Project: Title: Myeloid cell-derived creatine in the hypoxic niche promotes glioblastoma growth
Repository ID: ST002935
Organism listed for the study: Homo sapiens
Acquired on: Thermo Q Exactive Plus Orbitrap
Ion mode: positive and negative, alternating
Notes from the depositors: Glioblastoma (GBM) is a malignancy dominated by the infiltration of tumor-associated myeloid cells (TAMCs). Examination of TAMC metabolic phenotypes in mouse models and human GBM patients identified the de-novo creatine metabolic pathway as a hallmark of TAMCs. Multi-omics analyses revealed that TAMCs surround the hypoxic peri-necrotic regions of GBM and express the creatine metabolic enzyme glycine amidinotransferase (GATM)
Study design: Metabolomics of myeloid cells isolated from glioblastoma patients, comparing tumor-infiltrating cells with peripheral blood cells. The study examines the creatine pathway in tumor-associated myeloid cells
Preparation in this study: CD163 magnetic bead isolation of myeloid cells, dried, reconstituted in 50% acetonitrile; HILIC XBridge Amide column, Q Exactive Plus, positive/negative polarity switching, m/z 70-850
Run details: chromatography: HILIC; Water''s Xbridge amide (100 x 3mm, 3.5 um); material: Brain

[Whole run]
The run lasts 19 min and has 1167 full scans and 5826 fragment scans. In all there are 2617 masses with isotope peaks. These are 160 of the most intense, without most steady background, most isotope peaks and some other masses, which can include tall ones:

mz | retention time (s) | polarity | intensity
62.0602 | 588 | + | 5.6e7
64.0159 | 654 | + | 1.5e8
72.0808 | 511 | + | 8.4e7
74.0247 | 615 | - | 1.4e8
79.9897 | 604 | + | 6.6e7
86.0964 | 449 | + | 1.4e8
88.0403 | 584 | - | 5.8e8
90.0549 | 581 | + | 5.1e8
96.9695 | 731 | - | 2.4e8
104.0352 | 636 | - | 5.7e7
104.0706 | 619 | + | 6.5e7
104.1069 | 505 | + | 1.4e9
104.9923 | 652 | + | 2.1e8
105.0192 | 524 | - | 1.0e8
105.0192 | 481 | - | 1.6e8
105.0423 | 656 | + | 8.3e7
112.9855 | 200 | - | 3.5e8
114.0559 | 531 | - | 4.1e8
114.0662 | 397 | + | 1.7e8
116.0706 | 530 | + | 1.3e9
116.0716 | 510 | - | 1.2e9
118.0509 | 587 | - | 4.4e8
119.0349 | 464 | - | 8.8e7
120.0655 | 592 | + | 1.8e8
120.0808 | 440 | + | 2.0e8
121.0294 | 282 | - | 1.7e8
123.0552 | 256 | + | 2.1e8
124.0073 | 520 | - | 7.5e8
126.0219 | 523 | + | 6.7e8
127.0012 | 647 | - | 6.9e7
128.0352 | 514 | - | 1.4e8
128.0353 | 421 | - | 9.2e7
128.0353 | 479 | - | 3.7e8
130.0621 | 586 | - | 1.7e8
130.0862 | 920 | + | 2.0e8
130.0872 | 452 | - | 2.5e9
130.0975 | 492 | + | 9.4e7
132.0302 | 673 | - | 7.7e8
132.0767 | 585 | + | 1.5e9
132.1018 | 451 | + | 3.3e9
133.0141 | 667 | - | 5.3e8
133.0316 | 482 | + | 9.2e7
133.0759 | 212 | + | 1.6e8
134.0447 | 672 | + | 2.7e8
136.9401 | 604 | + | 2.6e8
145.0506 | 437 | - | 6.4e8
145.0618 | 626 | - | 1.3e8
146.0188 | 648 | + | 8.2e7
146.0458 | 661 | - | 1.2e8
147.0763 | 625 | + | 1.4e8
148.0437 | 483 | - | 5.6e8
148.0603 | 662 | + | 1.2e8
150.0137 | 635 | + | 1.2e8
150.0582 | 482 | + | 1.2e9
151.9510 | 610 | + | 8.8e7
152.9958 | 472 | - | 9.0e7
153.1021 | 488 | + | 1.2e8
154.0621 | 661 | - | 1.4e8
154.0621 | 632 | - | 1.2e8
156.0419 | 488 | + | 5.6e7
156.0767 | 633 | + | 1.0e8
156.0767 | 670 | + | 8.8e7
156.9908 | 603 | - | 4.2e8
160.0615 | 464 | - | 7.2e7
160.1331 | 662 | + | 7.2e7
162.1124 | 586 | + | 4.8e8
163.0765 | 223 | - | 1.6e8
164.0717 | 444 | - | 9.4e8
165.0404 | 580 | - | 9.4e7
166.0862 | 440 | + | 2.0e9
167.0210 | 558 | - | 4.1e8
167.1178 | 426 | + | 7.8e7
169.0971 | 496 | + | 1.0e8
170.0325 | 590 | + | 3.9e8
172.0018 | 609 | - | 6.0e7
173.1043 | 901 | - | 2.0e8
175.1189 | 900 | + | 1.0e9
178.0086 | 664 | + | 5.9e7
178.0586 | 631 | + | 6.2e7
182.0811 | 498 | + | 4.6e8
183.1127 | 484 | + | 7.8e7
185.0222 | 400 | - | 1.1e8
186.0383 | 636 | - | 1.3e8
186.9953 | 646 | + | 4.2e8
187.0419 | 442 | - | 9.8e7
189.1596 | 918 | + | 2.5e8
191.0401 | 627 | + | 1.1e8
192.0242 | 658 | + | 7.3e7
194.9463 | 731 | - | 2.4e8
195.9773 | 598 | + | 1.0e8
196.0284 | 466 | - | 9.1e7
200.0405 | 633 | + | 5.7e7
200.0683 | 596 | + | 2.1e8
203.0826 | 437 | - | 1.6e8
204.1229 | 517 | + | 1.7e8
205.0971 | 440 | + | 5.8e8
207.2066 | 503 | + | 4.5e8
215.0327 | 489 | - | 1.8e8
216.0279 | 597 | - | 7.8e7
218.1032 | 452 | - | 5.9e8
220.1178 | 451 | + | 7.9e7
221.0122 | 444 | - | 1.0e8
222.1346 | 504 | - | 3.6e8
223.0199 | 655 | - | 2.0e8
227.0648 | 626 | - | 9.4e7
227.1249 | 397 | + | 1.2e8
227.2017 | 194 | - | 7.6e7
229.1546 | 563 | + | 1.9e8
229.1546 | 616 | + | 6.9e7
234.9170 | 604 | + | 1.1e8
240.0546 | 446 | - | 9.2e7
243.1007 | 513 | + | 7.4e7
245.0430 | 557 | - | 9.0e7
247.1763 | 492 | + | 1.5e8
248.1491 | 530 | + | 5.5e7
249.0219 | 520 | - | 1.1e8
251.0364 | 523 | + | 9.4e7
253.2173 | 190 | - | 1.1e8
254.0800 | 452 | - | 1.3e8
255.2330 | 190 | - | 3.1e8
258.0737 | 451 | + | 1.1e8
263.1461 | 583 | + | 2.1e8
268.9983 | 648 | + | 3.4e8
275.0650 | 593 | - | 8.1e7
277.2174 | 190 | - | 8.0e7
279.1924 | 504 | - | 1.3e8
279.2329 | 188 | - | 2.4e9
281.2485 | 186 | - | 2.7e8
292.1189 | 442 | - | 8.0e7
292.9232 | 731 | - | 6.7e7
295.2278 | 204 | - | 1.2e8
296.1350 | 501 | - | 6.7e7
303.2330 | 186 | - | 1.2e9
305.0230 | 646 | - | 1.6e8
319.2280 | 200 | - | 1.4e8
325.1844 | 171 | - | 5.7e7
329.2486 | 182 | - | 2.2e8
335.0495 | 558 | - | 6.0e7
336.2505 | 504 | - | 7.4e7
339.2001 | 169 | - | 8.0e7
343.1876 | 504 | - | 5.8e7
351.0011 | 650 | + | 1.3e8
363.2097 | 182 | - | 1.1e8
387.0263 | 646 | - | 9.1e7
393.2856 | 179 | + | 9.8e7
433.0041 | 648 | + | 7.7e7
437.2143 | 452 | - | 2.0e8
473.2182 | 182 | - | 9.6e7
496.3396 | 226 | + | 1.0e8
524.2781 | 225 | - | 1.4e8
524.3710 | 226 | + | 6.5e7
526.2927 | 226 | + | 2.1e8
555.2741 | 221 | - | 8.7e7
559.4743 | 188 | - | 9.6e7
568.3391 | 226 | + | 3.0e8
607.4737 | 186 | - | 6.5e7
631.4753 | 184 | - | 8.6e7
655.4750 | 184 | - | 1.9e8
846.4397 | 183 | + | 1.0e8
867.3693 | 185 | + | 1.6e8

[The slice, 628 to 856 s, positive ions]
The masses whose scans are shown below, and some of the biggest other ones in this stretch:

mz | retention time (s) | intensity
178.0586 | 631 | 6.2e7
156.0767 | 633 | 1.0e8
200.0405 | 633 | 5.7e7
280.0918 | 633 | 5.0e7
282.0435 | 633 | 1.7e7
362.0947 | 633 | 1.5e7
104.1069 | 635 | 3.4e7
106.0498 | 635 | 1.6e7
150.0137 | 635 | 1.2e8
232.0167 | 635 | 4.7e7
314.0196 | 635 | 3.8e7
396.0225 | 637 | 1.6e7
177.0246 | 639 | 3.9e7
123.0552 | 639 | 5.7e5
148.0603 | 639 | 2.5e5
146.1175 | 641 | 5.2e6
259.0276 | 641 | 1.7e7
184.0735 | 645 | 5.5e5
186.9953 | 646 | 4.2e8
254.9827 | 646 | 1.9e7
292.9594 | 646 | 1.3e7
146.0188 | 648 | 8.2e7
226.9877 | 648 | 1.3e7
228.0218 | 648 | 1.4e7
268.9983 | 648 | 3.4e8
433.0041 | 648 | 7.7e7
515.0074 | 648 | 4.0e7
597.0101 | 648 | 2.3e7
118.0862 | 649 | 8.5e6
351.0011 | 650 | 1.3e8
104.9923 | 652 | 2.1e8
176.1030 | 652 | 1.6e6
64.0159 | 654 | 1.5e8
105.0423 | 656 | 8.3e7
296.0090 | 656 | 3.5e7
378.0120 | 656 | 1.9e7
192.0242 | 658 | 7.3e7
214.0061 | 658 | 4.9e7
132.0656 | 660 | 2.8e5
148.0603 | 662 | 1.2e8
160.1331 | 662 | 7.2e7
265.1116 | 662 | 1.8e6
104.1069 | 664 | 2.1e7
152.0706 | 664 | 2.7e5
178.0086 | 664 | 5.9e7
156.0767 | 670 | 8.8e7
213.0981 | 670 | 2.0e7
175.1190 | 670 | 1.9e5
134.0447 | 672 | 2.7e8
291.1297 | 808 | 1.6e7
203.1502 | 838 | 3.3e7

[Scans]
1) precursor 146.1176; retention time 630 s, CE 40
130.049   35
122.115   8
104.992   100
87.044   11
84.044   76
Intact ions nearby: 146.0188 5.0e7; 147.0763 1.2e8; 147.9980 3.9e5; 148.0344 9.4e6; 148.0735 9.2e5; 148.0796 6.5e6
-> Ion formula C7H16NO2+; adduct and structure open. Much of the strong signal is not assigned to this ion. The spectrum may be mixed.

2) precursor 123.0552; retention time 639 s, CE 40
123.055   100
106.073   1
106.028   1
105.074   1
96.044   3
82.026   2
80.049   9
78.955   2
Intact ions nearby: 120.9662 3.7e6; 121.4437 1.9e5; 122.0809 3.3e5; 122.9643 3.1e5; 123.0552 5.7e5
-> Likely Nicotinamide, NC(=O)c1cccnc1 or a close isomer (C6H6N2O, [M+H]+). (p = 0.75). Class: Pyridines and derivatives.
Possible structures for C6H6N2O [M+H]+ (probability):
  Nicotinamide, NC(=O)c1cccnc1 (0.46)
  something else (0.54)
Peak formulas, by exact mass:
  m/z 80.049 C5H6N+
  m/z 96.044 C5H6NO+
  m/z 106.028 C6H4NO+
  m/z 123.055 C6H7N2O+ (precursor)

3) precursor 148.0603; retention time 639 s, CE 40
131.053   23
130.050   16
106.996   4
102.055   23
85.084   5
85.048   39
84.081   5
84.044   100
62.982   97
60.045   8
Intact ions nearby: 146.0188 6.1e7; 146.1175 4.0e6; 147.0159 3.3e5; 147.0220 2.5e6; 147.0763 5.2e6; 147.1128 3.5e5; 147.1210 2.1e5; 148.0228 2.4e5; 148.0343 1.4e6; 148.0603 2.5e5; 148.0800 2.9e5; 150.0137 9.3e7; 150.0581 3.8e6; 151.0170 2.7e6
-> Likely glutamic acid, NC(CCC(=O)O)C(=O)O (C5H9NO4, [M+H]+). Much of the strong signal is not assigned to this ion. The spectrum may be mixed.

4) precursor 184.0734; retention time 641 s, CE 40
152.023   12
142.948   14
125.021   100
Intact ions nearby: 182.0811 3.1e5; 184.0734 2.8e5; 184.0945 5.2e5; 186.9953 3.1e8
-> Ion formula C7H15KNO2+; adduct and structure open. This ion alone may not settle the call. Much of the strong signal is not assigned to this ion. The spectrum may be mixed.

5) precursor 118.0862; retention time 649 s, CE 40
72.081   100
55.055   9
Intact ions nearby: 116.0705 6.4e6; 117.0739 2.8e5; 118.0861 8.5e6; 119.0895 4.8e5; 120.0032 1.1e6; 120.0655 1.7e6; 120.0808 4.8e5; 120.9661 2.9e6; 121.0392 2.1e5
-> Ion formula C5H12NO2+; adduct and structure open. (p = 1.00). Class: Carboxylic acids and derivatives.
Peak formulas, by exact mass:
  m/z 55.055 C4H7+
  m/z 72.081 C4H10N+

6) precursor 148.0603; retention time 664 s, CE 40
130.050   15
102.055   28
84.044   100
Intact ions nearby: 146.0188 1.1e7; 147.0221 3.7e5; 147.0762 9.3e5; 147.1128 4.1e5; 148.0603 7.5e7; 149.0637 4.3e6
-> C5H9NO4, seen as [M+H]+. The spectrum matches glutamic acid, NC(CCC(=O)O)C(=O)O (MSI level 2). Class: Organic acids and derivatives / Carboxylic acids and derivatives.
Peak formulas, by exact mass:
  m/z 84.044 C4H6NO+
  m/z 102.055 C4H8NO2+
  m/z 130.050 C5H8NO3+

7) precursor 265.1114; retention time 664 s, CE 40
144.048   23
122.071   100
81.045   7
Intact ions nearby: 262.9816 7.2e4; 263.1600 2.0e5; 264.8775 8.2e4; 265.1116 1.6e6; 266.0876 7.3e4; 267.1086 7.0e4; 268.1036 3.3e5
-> Ion formula C12H17N4OS+; adduct and structure open. (p = 1.00). Class: Diazines.
Peak formulas, by exact mass:
  m/z 81.045 C4H5N2+
  m/z 122.071 C6H8N3+
  m/z 144.048 C6H10NOS+

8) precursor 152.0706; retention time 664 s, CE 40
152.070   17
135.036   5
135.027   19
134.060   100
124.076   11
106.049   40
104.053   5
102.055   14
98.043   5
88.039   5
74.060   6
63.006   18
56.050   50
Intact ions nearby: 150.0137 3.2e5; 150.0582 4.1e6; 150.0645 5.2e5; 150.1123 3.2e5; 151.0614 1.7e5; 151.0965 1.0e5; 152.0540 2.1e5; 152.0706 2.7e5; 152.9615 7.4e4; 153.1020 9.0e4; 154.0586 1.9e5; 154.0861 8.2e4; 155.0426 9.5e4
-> Ion formula C8H10NO2+; adduct and structure open. (p = 0.97).
Peak formulas, by exact mass:
  m/z 56.050 C3H6N+
  m/z 88.039 C3H6NO2+
  m/z 102.055 C4H8NO2+
  m/z 124.076 C7H10NO+
  m/z 134.060 C8H8NO+
  m/z 152.070 C8H10NO2+ (precursor)

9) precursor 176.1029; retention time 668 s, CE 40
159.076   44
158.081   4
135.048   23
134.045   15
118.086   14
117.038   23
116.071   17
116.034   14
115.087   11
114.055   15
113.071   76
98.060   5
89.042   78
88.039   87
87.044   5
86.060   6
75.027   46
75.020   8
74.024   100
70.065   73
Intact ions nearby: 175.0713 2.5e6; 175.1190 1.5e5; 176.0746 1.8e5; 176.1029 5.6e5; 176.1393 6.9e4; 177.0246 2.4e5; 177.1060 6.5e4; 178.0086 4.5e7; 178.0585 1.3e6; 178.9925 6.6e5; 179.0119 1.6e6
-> Likely Citrulline, NC(=O)NCCCC(N)C(=O)O or a close isomer (C6H13N3O3, [M+H]+). (p = 0.72).
Possible structures for C6H13N3O3 [M+H]+ (probability):
  Citrulline, NC(=O)NCCCC(N)C(=O)O (0.46)
  something else (0.54)
Peak formulas, by exact mass:
  m/z 70.065 C4H8N+
  m/z 74.024 C2H4NO2+
  m/z 86.060 C4H8NO+
  m/z 87.044 C4H7O2+
  m/z 88.039 C3H6NO2+
  m/z 98.060 C5H8NO+
  m/z 113.071 C5H9N2O+
  m/z 114.055 C5H8NO2+
  m/z 115.087 C5H11N2O+
  m/z 116.034 C4H6NO3+
  m/z 116.071 C5H10NO2+
  m/z 118.086 C5H12NO2+
  m/z 159.076 C6H11N2O3+

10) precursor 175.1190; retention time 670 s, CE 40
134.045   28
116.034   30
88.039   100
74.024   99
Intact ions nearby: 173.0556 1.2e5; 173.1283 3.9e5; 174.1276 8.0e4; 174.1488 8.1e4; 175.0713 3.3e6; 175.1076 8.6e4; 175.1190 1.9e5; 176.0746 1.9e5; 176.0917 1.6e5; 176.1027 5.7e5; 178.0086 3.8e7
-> Likely Arginine, NC(N)=NCCCC(N)C(=O)O (C6H14N4O2, [M+H]+). (p = 0.73) Class: Carboxylic acids and derivatives. The spectrum may be mixed.
Possible structures for C6H14N4O2 [M+H]+ (probability):
  Arginine, NC(N)=NCCCC(N)C(=O)O (0.73)
  something else (0.27)
Peak formulas, by exact mass:
  m/z 74.024 C2H4NO2+
  m/z 88.039 C3H6NO2+

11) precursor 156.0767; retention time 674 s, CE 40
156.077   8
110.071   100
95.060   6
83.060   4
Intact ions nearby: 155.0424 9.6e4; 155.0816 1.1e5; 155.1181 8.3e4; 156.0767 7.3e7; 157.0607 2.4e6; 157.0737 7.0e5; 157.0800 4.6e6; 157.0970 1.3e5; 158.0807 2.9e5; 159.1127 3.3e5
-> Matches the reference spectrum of histidine. Formula C6H9N3O2, ion [M+H]+, structure NC(Cc1cnc[nH]1)C(=O)O. (Carboxylic acids and derivatives).
Peak formulas, by exact mass:
  m/z 83.060 C4H7N2+
  m/z 95.060 C5H7N2+
  m/z 110.071 C5H8N3+ histidine immonium
  m/z 156.077 C6H10N3O2+ (precursor)

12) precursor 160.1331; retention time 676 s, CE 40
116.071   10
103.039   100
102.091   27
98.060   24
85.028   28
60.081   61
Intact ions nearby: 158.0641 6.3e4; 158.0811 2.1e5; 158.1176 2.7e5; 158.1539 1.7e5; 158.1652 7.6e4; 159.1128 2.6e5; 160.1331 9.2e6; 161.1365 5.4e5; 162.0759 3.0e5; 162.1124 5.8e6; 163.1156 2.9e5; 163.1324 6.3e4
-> Ion formula C8H18NO2+; adduct and structure open. (p = 1.00).
Peak formulas, by exact mass:
  m/z 60.081 C3H10N+
  m/z 85.028 C4H5O2+
  m/z 98.060 C5H8NO+
  m/z 102.091 C5H12NO+
  m/z 116.071 C5H10NO2+

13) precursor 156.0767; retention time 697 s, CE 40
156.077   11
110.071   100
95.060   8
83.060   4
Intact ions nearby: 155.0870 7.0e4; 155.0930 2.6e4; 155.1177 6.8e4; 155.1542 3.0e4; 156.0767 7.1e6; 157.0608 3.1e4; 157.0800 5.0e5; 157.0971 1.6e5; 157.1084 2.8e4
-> Neutral formula C6H9N3O2 ([M+H]+); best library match histidine, SMILES NC(Cc1cnc[nH]1)C(=O)O. Belongs to Organic acids and derivatives > Carboxylic acids and derivatives.
Peak formulas, by exact mass:
  m/z 83.060 C4H7N2+
  m/z 95.060 C5H7N2+
  m/z 110.071 C5H8N3+ histidine immonium
  m/z 156.077 C6H10N3O2+ (precursor)

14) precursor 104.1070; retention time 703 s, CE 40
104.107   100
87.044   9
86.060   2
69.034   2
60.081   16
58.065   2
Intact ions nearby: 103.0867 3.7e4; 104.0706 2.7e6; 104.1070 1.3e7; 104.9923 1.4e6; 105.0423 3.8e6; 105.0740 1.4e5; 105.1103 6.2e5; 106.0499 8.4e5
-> Best structure, with high confidence: Choline, C[N+](C)(C)CCO (C5H14NO, [M]+). (p = 0.91). Class: Organonitrogen compounds.
Possible structures for C5H14NO [M]+ (probability):
  Choline, C[N+](C)(C)CCO (0.91)
  something else (0.09)
Peak formulas, by exact mass:
  m/z 58.065 C3H8N+ dimethyliminium
  m/z 60.081 C3H10N+ protonated trimethylamine
  m/z 104.107 C5H14NO+ (precursor)

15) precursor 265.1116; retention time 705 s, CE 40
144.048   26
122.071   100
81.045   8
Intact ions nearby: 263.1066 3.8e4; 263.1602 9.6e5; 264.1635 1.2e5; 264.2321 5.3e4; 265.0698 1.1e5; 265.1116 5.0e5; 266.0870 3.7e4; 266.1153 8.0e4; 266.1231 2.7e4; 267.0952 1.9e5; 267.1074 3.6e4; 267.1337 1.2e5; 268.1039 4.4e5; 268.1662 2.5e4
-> Ion formula C12H17N4OS+; adduct and structure open. (p = 1.00). Class: Diazines.
Peak formulas, by exact mass:
  m/z 81.045 C4H5N2+
  m/z 122.071 C6H8N3+
  m/z 144.048 C6H10NOS+

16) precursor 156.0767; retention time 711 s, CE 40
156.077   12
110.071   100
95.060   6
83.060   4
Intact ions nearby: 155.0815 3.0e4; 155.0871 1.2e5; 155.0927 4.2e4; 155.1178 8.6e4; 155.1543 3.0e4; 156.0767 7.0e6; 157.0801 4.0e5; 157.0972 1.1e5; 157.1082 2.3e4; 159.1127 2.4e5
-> C6H9N3O2, seen as [M+H]+. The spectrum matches histidine, NC(Cc1cnc[nH]1)C(=O)O (MSI level 2). Class: Organic acids and derivatives / Carboxylic acids and derivatives.
Peak formulas, by exact mass:
  m/z 83.060 C4H7N2+
  m/z 95.060 C5H7N2+
  m/z 110.071 C5H8N3+ histidine immonium
  m/z 156.077 C6H10N3O2+ (precursor)

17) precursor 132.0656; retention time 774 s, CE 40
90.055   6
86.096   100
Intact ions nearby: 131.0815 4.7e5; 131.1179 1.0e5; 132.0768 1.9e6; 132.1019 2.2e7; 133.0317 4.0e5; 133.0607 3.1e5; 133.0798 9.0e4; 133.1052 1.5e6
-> Ion formula probably C5H10NO3+. The call may need more than this one scan. Much of the strong signal is not assigned to this ion. The spectrum may be mixed.

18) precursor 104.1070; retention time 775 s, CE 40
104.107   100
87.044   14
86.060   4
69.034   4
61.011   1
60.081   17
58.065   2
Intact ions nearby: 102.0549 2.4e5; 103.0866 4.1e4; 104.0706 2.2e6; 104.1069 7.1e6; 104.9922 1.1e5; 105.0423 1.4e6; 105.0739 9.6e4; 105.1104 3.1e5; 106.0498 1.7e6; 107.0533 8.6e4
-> Likely Choline, C[N+](C)(C)CCO or a close isomer (C5H14NO, [M]+).

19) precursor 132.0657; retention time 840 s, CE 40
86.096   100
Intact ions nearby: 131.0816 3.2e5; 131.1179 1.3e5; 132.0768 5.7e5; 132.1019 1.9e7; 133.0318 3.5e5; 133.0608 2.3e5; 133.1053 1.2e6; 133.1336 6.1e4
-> Ion formula probably C5H10NO3+. The call may need more than this one scan. Much of the strong signal is not assigned to this ion. The spectrum may be mixed.

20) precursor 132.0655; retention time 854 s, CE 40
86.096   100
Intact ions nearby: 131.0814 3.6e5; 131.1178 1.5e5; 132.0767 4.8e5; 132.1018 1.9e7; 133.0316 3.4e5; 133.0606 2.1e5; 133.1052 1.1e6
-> Ion formula probably C5H10NO3+. The call may need more than this one scan. Much of the strong signal is not assigned to this ion. The spectrum may be mixed.

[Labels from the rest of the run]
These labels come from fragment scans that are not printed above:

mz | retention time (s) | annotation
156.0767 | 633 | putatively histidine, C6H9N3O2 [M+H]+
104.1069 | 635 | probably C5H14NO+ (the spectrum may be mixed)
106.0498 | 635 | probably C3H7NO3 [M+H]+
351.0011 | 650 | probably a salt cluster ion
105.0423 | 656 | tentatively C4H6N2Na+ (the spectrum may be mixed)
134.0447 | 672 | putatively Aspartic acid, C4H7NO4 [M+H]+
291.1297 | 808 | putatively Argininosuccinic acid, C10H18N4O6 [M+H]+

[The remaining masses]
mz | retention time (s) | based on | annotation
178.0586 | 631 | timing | probably [M+Na]+ of the molecule that gives 156.0767 (putatively histidine)
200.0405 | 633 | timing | probably [M+2Na-H]+ of the molecule that gives 156.0767 (putatively histidine)
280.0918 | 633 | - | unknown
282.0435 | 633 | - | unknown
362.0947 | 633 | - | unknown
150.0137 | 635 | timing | probably [M+2Na-H]+ of the molecule that gives 106.0498 (C3H7NO3)
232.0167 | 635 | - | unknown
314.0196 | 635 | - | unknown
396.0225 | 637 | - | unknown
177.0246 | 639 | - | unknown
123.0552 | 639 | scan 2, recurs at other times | likely Nicotinamide or an isomer, C6H6N2O [M+H]+ (perhaps background, or a peak's tail)
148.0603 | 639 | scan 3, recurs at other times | likely glutamic acid, C5H9NO4 [M+H]+ (the spectrum may be mixed) (perhaps background, or a peak's tail)
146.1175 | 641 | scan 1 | probably C7H16NO2+ (the spectrum may be mixed)
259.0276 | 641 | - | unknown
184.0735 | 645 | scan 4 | probably C7H15KNO2+ (the spectrum may be mixed)
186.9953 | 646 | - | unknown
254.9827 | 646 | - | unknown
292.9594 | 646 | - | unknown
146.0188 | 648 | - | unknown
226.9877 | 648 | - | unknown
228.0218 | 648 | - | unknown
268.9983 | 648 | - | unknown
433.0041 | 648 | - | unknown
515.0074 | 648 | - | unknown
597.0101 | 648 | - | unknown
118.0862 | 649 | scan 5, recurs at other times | C5H12NO2+ (perhaps background, or a peak's tail)
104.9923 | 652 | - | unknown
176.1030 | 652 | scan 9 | likely Citrulline or an isomer, C6H13N3O3 [M+H]+
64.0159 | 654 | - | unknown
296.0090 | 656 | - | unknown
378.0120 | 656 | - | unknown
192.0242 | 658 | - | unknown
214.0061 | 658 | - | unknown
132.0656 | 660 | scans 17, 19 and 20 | tentatively C5H10NO3+ (the spectrum may be mixed)
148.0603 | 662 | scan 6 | putatively glutamic acid, C5H9NO4 [M+H]+
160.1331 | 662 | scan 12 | C8H18NO2+
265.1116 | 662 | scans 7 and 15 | C12H17N4OS+
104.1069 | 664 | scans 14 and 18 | Choline, C5H14NO [M]+
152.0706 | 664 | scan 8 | C8H10NO2+
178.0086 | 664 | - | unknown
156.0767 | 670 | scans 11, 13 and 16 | putatively histidine, C6H9N3O2 [M+H]+
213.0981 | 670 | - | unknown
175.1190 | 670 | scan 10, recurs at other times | likely Arginine, C6H14N4O2 [M+H]+ (the spectrum may be mixed) (perhaps background, or a peak's tail)
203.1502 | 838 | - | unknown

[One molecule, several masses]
- At 633 s, 3 masses probably come from one molecule, putatively histidine (C6H9N3O2): 156.0767 [M+H]+, 178.0586 [M+Na]+ and 200.0405 [M+2Na-H]+.
- At 635 s, 2 masses probably come from one molecule, C3H7NO3: 106.0498 [M+H]+ and 150.0137 [M+2Na-H]+.